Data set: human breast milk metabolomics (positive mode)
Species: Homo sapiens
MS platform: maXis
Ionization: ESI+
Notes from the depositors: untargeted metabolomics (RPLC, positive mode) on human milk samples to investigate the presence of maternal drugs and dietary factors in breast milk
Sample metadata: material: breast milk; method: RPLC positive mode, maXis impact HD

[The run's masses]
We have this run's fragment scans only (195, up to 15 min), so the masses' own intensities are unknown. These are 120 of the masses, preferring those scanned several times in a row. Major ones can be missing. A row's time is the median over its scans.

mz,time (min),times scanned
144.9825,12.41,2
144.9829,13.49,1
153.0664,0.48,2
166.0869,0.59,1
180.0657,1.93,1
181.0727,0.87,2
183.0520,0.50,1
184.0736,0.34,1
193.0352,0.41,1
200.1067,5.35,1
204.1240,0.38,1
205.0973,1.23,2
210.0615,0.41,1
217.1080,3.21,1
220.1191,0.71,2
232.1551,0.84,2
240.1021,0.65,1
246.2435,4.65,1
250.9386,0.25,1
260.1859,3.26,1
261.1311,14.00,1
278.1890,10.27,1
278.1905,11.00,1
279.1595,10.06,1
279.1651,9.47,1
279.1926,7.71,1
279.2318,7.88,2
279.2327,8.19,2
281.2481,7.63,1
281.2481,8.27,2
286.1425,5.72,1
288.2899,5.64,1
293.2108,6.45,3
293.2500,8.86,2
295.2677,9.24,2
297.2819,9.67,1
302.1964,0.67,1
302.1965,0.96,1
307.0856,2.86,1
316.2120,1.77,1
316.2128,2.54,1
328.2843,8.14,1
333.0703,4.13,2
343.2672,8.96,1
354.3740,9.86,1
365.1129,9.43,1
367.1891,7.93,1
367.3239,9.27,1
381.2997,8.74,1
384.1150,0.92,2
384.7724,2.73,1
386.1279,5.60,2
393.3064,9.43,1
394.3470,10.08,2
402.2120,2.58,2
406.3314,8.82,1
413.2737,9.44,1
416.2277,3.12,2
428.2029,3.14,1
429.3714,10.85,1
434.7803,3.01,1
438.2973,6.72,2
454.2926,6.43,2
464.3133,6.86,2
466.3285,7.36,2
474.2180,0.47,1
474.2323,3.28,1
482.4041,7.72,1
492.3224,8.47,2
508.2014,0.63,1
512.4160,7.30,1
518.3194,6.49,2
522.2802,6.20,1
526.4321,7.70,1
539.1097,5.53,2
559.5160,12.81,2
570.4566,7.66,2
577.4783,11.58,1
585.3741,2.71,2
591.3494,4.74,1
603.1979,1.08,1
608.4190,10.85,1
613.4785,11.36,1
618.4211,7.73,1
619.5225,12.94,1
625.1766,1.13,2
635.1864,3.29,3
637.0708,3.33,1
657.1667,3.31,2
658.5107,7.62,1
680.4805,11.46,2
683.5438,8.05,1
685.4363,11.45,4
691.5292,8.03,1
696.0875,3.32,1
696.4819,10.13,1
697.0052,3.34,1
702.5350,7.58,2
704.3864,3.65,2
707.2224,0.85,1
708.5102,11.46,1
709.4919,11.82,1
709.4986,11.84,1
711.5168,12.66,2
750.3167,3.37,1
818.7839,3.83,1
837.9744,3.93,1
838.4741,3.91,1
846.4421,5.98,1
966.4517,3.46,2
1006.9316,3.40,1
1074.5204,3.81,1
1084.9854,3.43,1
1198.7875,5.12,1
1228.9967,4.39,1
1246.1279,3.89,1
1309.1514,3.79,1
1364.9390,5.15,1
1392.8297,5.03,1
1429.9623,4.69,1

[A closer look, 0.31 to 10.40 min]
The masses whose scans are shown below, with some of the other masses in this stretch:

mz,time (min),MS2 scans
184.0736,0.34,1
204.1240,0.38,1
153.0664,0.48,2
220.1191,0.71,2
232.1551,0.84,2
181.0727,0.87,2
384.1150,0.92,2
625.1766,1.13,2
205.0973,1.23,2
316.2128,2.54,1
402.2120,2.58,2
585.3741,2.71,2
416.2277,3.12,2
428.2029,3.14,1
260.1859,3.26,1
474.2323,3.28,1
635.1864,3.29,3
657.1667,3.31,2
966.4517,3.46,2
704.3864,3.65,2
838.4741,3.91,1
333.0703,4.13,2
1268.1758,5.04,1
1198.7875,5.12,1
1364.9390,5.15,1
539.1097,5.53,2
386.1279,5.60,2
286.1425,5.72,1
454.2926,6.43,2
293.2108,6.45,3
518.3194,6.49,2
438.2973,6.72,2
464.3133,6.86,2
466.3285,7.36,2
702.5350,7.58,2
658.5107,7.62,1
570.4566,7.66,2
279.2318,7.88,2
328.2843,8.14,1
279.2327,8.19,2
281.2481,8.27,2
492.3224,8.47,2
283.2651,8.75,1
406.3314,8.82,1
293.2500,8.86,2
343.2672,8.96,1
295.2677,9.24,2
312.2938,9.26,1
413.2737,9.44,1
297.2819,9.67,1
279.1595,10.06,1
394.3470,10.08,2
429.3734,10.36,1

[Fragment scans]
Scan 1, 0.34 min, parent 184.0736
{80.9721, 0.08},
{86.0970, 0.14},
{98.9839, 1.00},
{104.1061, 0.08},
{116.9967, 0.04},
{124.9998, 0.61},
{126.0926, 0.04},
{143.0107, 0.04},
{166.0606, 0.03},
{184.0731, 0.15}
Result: Phosphocholine, C[N+](C)(C)CCOP(=O)([O-])O; C5H15NO4P, [M]+. No standard was run.
Peak formulas, by exact mass:
m/z 184.0731 C5H15NO4P+ precursor
m/z 124.9998 C2H6O4P+ (loss of C3H9N)
m/z 104.1061 C5H14NO+ choline
m/z 98.9839 H4O4P+ (loss of C5H11N)
m/z 86.0970 C5H12N+ (loss of H3PO4)
Possible structures for C5H14NO4P [M]+ (probability):
Phosphocholine, C[N+](C)(C)CCOP(=O)([O-])O, p=92%
none of these, p=8%

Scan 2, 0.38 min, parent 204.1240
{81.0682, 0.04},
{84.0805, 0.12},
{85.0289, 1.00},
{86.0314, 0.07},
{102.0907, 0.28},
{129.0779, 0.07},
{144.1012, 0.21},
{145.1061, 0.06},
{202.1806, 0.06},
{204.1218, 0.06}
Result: Ion formula C9H18NO4+; adduct and structure open.
Peak formulas, by exact mass:
m/z 204.1218 C9H18NO4+ precursor
m/z 144.1012 C7H14NO2+ (loss of C2H4O2)
m/z 102.0907 C5H12NO+
m/z 85.0289 C4H5O2+
m/z 84.0805 C5H10N+

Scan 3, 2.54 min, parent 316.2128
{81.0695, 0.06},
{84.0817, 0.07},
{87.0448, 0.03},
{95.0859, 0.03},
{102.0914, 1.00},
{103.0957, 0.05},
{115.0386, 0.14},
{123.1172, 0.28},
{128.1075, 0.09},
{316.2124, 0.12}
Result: C16H30NO5+; most likely C16H29NO5 as [M+H]+. No structure assigned. Class: Fatty Acyls.
Peak formulas, by exact mass:
m/z 316.2124 C16H30NO5+ precursor
m/z 128.1075 C7H14NO+
m/z 123.1172 C9H15+
m/z 115.0386 C5H7O3+
m/z 102.0914 C5H12NO+
m/z 84.0817 C5H10N+
m/z 81.0695 C6H9+
Possible structures for C16H29NO5 [M+H]+ (probability):
COC(=O)CCC(=O)OCCN1C(C)(C)CC(O)CC1(C)C, p=11%
CC1(C)CC(OC(=O)CCCC(=O)O)CC(C)(C)N1CCO (in silico), p=3%
COC(=O)CCC(=O)OC1CC(C)(C)N(CCO)C(C)(C)C1 (in silico), p=3%
none of these, p=83%

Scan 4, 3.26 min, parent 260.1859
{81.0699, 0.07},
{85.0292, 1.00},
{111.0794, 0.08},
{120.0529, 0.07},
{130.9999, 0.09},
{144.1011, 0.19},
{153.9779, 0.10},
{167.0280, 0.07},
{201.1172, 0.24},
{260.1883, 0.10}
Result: Tentative composition C13H26NO4+.
Peak formulas, by exact mass:
m/z 260.1883 C13H26NO4+ precursor
m/z 144.1011 C7H14NO2+
m/z 111.0794 C7H11O+
m/z 85.0292 C4H5O2+
m/z 81.0699 C6H9+

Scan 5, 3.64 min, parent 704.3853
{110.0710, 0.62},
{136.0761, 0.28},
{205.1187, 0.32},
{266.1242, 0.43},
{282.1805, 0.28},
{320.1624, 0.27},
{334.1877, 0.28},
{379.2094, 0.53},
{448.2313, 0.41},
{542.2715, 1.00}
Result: No formula scored well. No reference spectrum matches.

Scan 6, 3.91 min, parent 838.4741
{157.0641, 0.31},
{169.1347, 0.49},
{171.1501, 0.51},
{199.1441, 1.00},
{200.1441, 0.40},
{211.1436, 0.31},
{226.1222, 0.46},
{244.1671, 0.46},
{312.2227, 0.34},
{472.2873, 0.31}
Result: No formula scored well. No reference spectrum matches.

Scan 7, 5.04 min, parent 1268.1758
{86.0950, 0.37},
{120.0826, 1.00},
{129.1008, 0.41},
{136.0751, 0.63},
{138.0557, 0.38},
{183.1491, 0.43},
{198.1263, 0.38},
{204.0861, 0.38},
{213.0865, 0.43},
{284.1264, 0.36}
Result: Small ions: 86.0950 C5H12N+. Commonly read as 86.0950 (leucine or isoleucine immonium), though other structures fit. No formula scored well. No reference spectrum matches.

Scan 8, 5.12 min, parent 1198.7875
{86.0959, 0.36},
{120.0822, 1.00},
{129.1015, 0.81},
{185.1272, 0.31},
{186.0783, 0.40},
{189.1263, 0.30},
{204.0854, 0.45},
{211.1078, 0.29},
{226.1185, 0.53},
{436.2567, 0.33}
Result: Small ions: 86.0959 C5H12N+. Commonly read as 86.0959 (leucine or isoleucine immonium), though other structures fit. No formula scored well. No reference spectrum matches.

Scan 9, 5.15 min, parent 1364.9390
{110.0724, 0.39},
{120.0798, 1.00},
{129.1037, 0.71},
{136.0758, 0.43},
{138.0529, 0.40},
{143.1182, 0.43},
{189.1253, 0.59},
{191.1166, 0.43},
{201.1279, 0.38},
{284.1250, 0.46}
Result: Small ions: 129.1037 C6H13N2O+. No formula scored well. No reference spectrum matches.

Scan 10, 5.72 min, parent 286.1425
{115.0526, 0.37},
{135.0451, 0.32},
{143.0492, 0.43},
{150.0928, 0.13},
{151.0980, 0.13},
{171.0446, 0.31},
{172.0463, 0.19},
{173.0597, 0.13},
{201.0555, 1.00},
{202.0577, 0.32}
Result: [M+H]+ of C17H19NO3, probably Piperine, O=C(C=CC=Cc1ccc2c(c1)OCO2)N1CCCCC1. Class: Benzodioxoles.
Peak formulas, by exact mass:
m/z 201.0555 C12H9O3+ (loss of C5H11N)
m/z 173.0597 C11H9O2+
m/z 171.0446 C11H7O2+
m/z 150.0928 C9H12NO+
m/z 143.0492 C10H7O+
m/z 135.0451 C8H7O2+
Possible structures for C17H19NO3 [M+H]+ (probability):
Piperine, O=C(C=CC=Cc1ccc2c(c1)OCO2)N1CCCCC1, p=88%
none of these, p=12%

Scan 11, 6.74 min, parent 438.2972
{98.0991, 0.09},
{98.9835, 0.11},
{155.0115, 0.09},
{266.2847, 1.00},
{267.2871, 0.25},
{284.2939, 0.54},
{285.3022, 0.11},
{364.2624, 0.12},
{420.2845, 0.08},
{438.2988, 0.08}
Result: C21H45NO6P+; most likely C21H44NO6P as [M+H]+. No structure assigned. Class: Glycerophospholipids.
Peak formulas, by exact mass:
m/z 438.2988 C21H45NO6P+ precursor
m/z 420.2845 C21H43NO5P+ (loss of H2O)
m/z 364.2624 C18H39NO4P+ (loss of C3H6O2)
m/z 284.2939 C18H38NO+
m/z 266.2847 C18H36N+
m/z 98.9835 H4O4P+

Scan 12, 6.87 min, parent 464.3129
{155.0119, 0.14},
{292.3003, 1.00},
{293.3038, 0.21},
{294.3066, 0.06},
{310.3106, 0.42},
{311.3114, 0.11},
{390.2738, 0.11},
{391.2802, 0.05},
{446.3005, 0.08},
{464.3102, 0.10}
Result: C23H47NO6P+; most likely C23H46NO6P as [M+H]+. No structure assigned. Class: Glycerophospholipids.
Peak formulas, by exact mass:
m/z 464.3102 C23H47NO6P+ precursor
m/z 446.3005 C23H45NO5P+ (loss of H2O)
m/z 390.2738 C20H41NO4P+ (loss of C3H6O2)
m/z 310.3106 C20H40NO+
m/z 292.3003 C20H38N+
Possible structures for C23H46NO6P [M+H]+ (probability):
CCCCCC=CCC=CCCCCCCCCNCCOP(=O)(O)OCC(O)CO (in silico), p=14%
none of these, p=86%

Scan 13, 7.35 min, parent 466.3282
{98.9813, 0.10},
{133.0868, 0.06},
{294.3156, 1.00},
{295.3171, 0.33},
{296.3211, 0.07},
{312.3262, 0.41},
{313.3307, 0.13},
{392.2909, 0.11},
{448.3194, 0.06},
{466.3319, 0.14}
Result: C23H49NO6P+; most likely C23H48NO6P as [M+H]+. No structure assigned. Class: Glycerophospholipids.
Peak formulas, by exact mass:
m/z 466.3319 C23H49NO6P+ precursor
m/z 448.3194 C23H47NO5P+ (loss of H2O)
m/z 392.2909 C20H43NO4P+ (loss of C3H6O2)
m/z 312.3262 C20H42NO+
m/z 294.3156 C20H40N+

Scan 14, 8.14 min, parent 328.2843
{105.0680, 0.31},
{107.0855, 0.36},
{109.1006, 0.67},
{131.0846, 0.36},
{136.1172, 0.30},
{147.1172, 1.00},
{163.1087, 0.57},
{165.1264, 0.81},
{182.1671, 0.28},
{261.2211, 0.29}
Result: Tentative composition C19H38NO3+.
Peak formulas, by exact mass:
m/z 261.2211 C18H29O+
m/z 165.1264 C11H17O+
m/z 147.1172 C11H15+
m/z 131.0846 C10H11+
m/z 109.1006 C8H13+
m/z 107.0855 C8H11+

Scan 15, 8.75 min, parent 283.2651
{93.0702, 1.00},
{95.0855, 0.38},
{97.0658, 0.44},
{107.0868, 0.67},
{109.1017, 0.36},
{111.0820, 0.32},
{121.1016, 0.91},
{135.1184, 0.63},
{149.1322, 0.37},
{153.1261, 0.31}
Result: C18H35O2+; most likely C18H34O2 as [M+H]+. No structure assigned.
Peak formulas, by exact mass:
m/z 153.1261 C10H17O+
m/z 149.1322 C11H17+
m/z 135.1184 C10H15+
m/z 121.1016 C9H13+
m/z 111.0820 C7H11O+
m/z 109.1017 C8H13+
m/z 107.0868 C8H11+
m/z 97.0658 C6H9O+
m/z 95.0855 C7H11+
m/z 93.0702 C7H9+

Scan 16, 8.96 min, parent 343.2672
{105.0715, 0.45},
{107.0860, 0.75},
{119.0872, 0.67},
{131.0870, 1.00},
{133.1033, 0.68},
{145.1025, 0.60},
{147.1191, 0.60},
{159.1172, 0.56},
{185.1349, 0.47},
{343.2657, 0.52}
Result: Tentatively the lipid FA 22:6 methyl ester (C23H34O2, [M+H]+).
Peak formulas, by exact mass:
m/z 343.2657 C23H35O2+ precursor
m/z 159.1172 C12H15+
m/z 145.1025 C11H13+
m/z 131.0870 C10H11+
m/z 119.0872 C9H11+
m/z 107.0860 C8H11+
m/z 105.0715 C8H9+

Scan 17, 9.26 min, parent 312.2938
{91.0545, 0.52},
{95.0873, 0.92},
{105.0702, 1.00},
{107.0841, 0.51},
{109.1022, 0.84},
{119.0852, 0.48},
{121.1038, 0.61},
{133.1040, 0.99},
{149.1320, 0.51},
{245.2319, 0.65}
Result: Small ions: 109.1022 C8H13+, 95.0873 C7H11+. No formula scored well. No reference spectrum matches.

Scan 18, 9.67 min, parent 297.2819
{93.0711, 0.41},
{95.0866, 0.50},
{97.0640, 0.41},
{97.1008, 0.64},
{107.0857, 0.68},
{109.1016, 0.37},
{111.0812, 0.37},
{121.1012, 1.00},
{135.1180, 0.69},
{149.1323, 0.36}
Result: Tentatively the lipid FA 18:1 methyl ester (C19H36O2, [M+H]+).
Peak formulas, by exact mass:
m/z 149.1323 C11H17+
m/z 135.1180 C10H15+
m/z 121.1012 C9H13+
m/z 111.0812 C7H11O+
m/z 109.1016 C8H13+
m/z 107.0857 C8H11+
m/z 97.1008 C7H13+
m/z 97.0640 C6H9O+
m/z 95.0866 C7H11+
m/z 93.0711 C7H9+

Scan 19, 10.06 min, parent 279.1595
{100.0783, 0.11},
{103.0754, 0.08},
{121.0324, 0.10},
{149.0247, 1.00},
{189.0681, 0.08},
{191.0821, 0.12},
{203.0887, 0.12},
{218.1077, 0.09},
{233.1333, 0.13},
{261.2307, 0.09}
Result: C16H23O4+; most likely C16H22O4 as [M+H]+. No structure assigned. Class: Benzene and substituted derivatives.
Peak formulas, by exact mass:
m/z 149.0247 C8H5O3+
m/z 103.0754 C5H11O2+
Possible structures for C16H22O4 [M+H]+ (probability):
Octyl hydrogen phthalate, CCCCCCCCOC(=O)c1ccccc1C(=O)O, p=11%
Diisobutyl phthalate, CC(C)COC(=O)c1ccccc1C(=O)OCC(C)C, p=4%
none of these, p=85%

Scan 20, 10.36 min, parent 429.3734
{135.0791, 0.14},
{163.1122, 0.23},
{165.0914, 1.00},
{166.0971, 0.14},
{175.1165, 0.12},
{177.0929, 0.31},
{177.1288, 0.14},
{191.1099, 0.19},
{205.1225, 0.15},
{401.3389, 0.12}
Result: Ion formula C29H49O2+; adduct and structure open.
Peak formulas, by exact mass:
m/z 401.3389 C27H45O2+ (loss of C2H4)
m/z 205.1225 C13H17O2+
m/z 177.1288 C12H17O+
m/z 177.0929 C11H13O2+
m/z 165.0914 C10H13O2+
m/z 163.1122 C11H15O+
m/z 135.0791 C9H11O+

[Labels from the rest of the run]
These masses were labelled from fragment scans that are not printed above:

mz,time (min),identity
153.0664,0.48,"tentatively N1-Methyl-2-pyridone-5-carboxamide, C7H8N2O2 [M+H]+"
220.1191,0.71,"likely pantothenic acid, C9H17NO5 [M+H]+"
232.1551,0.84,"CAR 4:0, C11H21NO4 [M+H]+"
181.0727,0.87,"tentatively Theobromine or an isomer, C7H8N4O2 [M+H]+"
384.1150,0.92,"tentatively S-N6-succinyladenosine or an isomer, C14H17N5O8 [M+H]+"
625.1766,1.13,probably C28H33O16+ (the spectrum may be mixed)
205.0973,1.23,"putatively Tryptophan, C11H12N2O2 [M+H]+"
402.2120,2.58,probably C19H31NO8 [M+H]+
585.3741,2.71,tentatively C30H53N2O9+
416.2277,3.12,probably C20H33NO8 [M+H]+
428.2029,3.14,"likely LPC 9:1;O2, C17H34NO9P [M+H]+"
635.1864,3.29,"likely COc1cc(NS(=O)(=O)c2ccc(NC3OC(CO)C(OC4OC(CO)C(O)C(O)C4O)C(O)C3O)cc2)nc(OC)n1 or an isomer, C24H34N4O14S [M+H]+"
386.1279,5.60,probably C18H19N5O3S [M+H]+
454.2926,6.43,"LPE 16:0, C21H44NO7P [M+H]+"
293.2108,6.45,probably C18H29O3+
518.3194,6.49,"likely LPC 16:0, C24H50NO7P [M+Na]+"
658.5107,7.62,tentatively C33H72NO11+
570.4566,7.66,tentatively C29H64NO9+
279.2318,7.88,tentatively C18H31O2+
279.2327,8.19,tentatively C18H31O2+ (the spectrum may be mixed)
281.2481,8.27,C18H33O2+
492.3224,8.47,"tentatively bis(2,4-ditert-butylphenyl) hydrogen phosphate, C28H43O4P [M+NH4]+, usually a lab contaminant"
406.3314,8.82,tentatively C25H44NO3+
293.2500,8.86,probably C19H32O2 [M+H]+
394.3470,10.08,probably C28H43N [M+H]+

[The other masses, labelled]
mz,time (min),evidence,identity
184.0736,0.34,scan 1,"Phosphocholine, C5H15NO4P [M]+"
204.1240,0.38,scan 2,C9H18NO4+
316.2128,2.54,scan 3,probably C16H29NO5 [M+H]+
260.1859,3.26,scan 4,tentatively C13H26NO4+
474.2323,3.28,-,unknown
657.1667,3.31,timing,probably [M+Na]+ of the molecule that gives 635.1864 (C24H34N4O14S)
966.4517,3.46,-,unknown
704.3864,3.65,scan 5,unknown
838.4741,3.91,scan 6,unknown
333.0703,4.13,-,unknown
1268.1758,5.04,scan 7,unknown
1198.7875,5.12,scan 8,unknown
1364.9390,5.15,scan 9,unknown
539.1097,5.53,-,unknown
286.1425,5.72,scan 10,"likely Piperine, C17H19NO3 [M+H]+"
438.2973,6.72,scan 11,probably C21H44NO6P [M+H]+
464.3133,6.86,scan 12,probably C23H46NO6P [M+H]+
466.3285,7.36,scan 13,probably C23H48NO6P [M+H]+
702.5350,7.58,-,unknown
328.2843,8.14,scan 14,tentatively C19H38NO3+
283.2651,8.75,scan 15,probably C18H34O2 [M+H]+
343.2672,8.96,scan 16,"tentatively FA 22:6 methyl ester, C23H34O2 [M+H]+"
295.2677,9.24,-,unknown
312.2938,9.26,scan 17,unknown
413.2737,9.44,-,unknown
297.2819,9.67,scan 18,"tentatively FA 18:1 methyl ester, C19H36O2 [M+H]+"
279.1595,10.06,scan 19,probably C16H22O4 [M+H]+
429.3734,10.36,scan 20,C29H49O2+

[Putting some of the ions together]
- At 3.29 min, 2 masses probably come from one molecule, likely COc1cc(NS(=O)(=O)c2ccc(NC3OC(CO)C(OC4OC(CO)C(O)C(O)C4O)C(O)C3O)cc2)nc(OC)n1 or an isomer (C24H34N4O14S): 635.1864 [M+H]+ and 657.1667 [M+Na]+.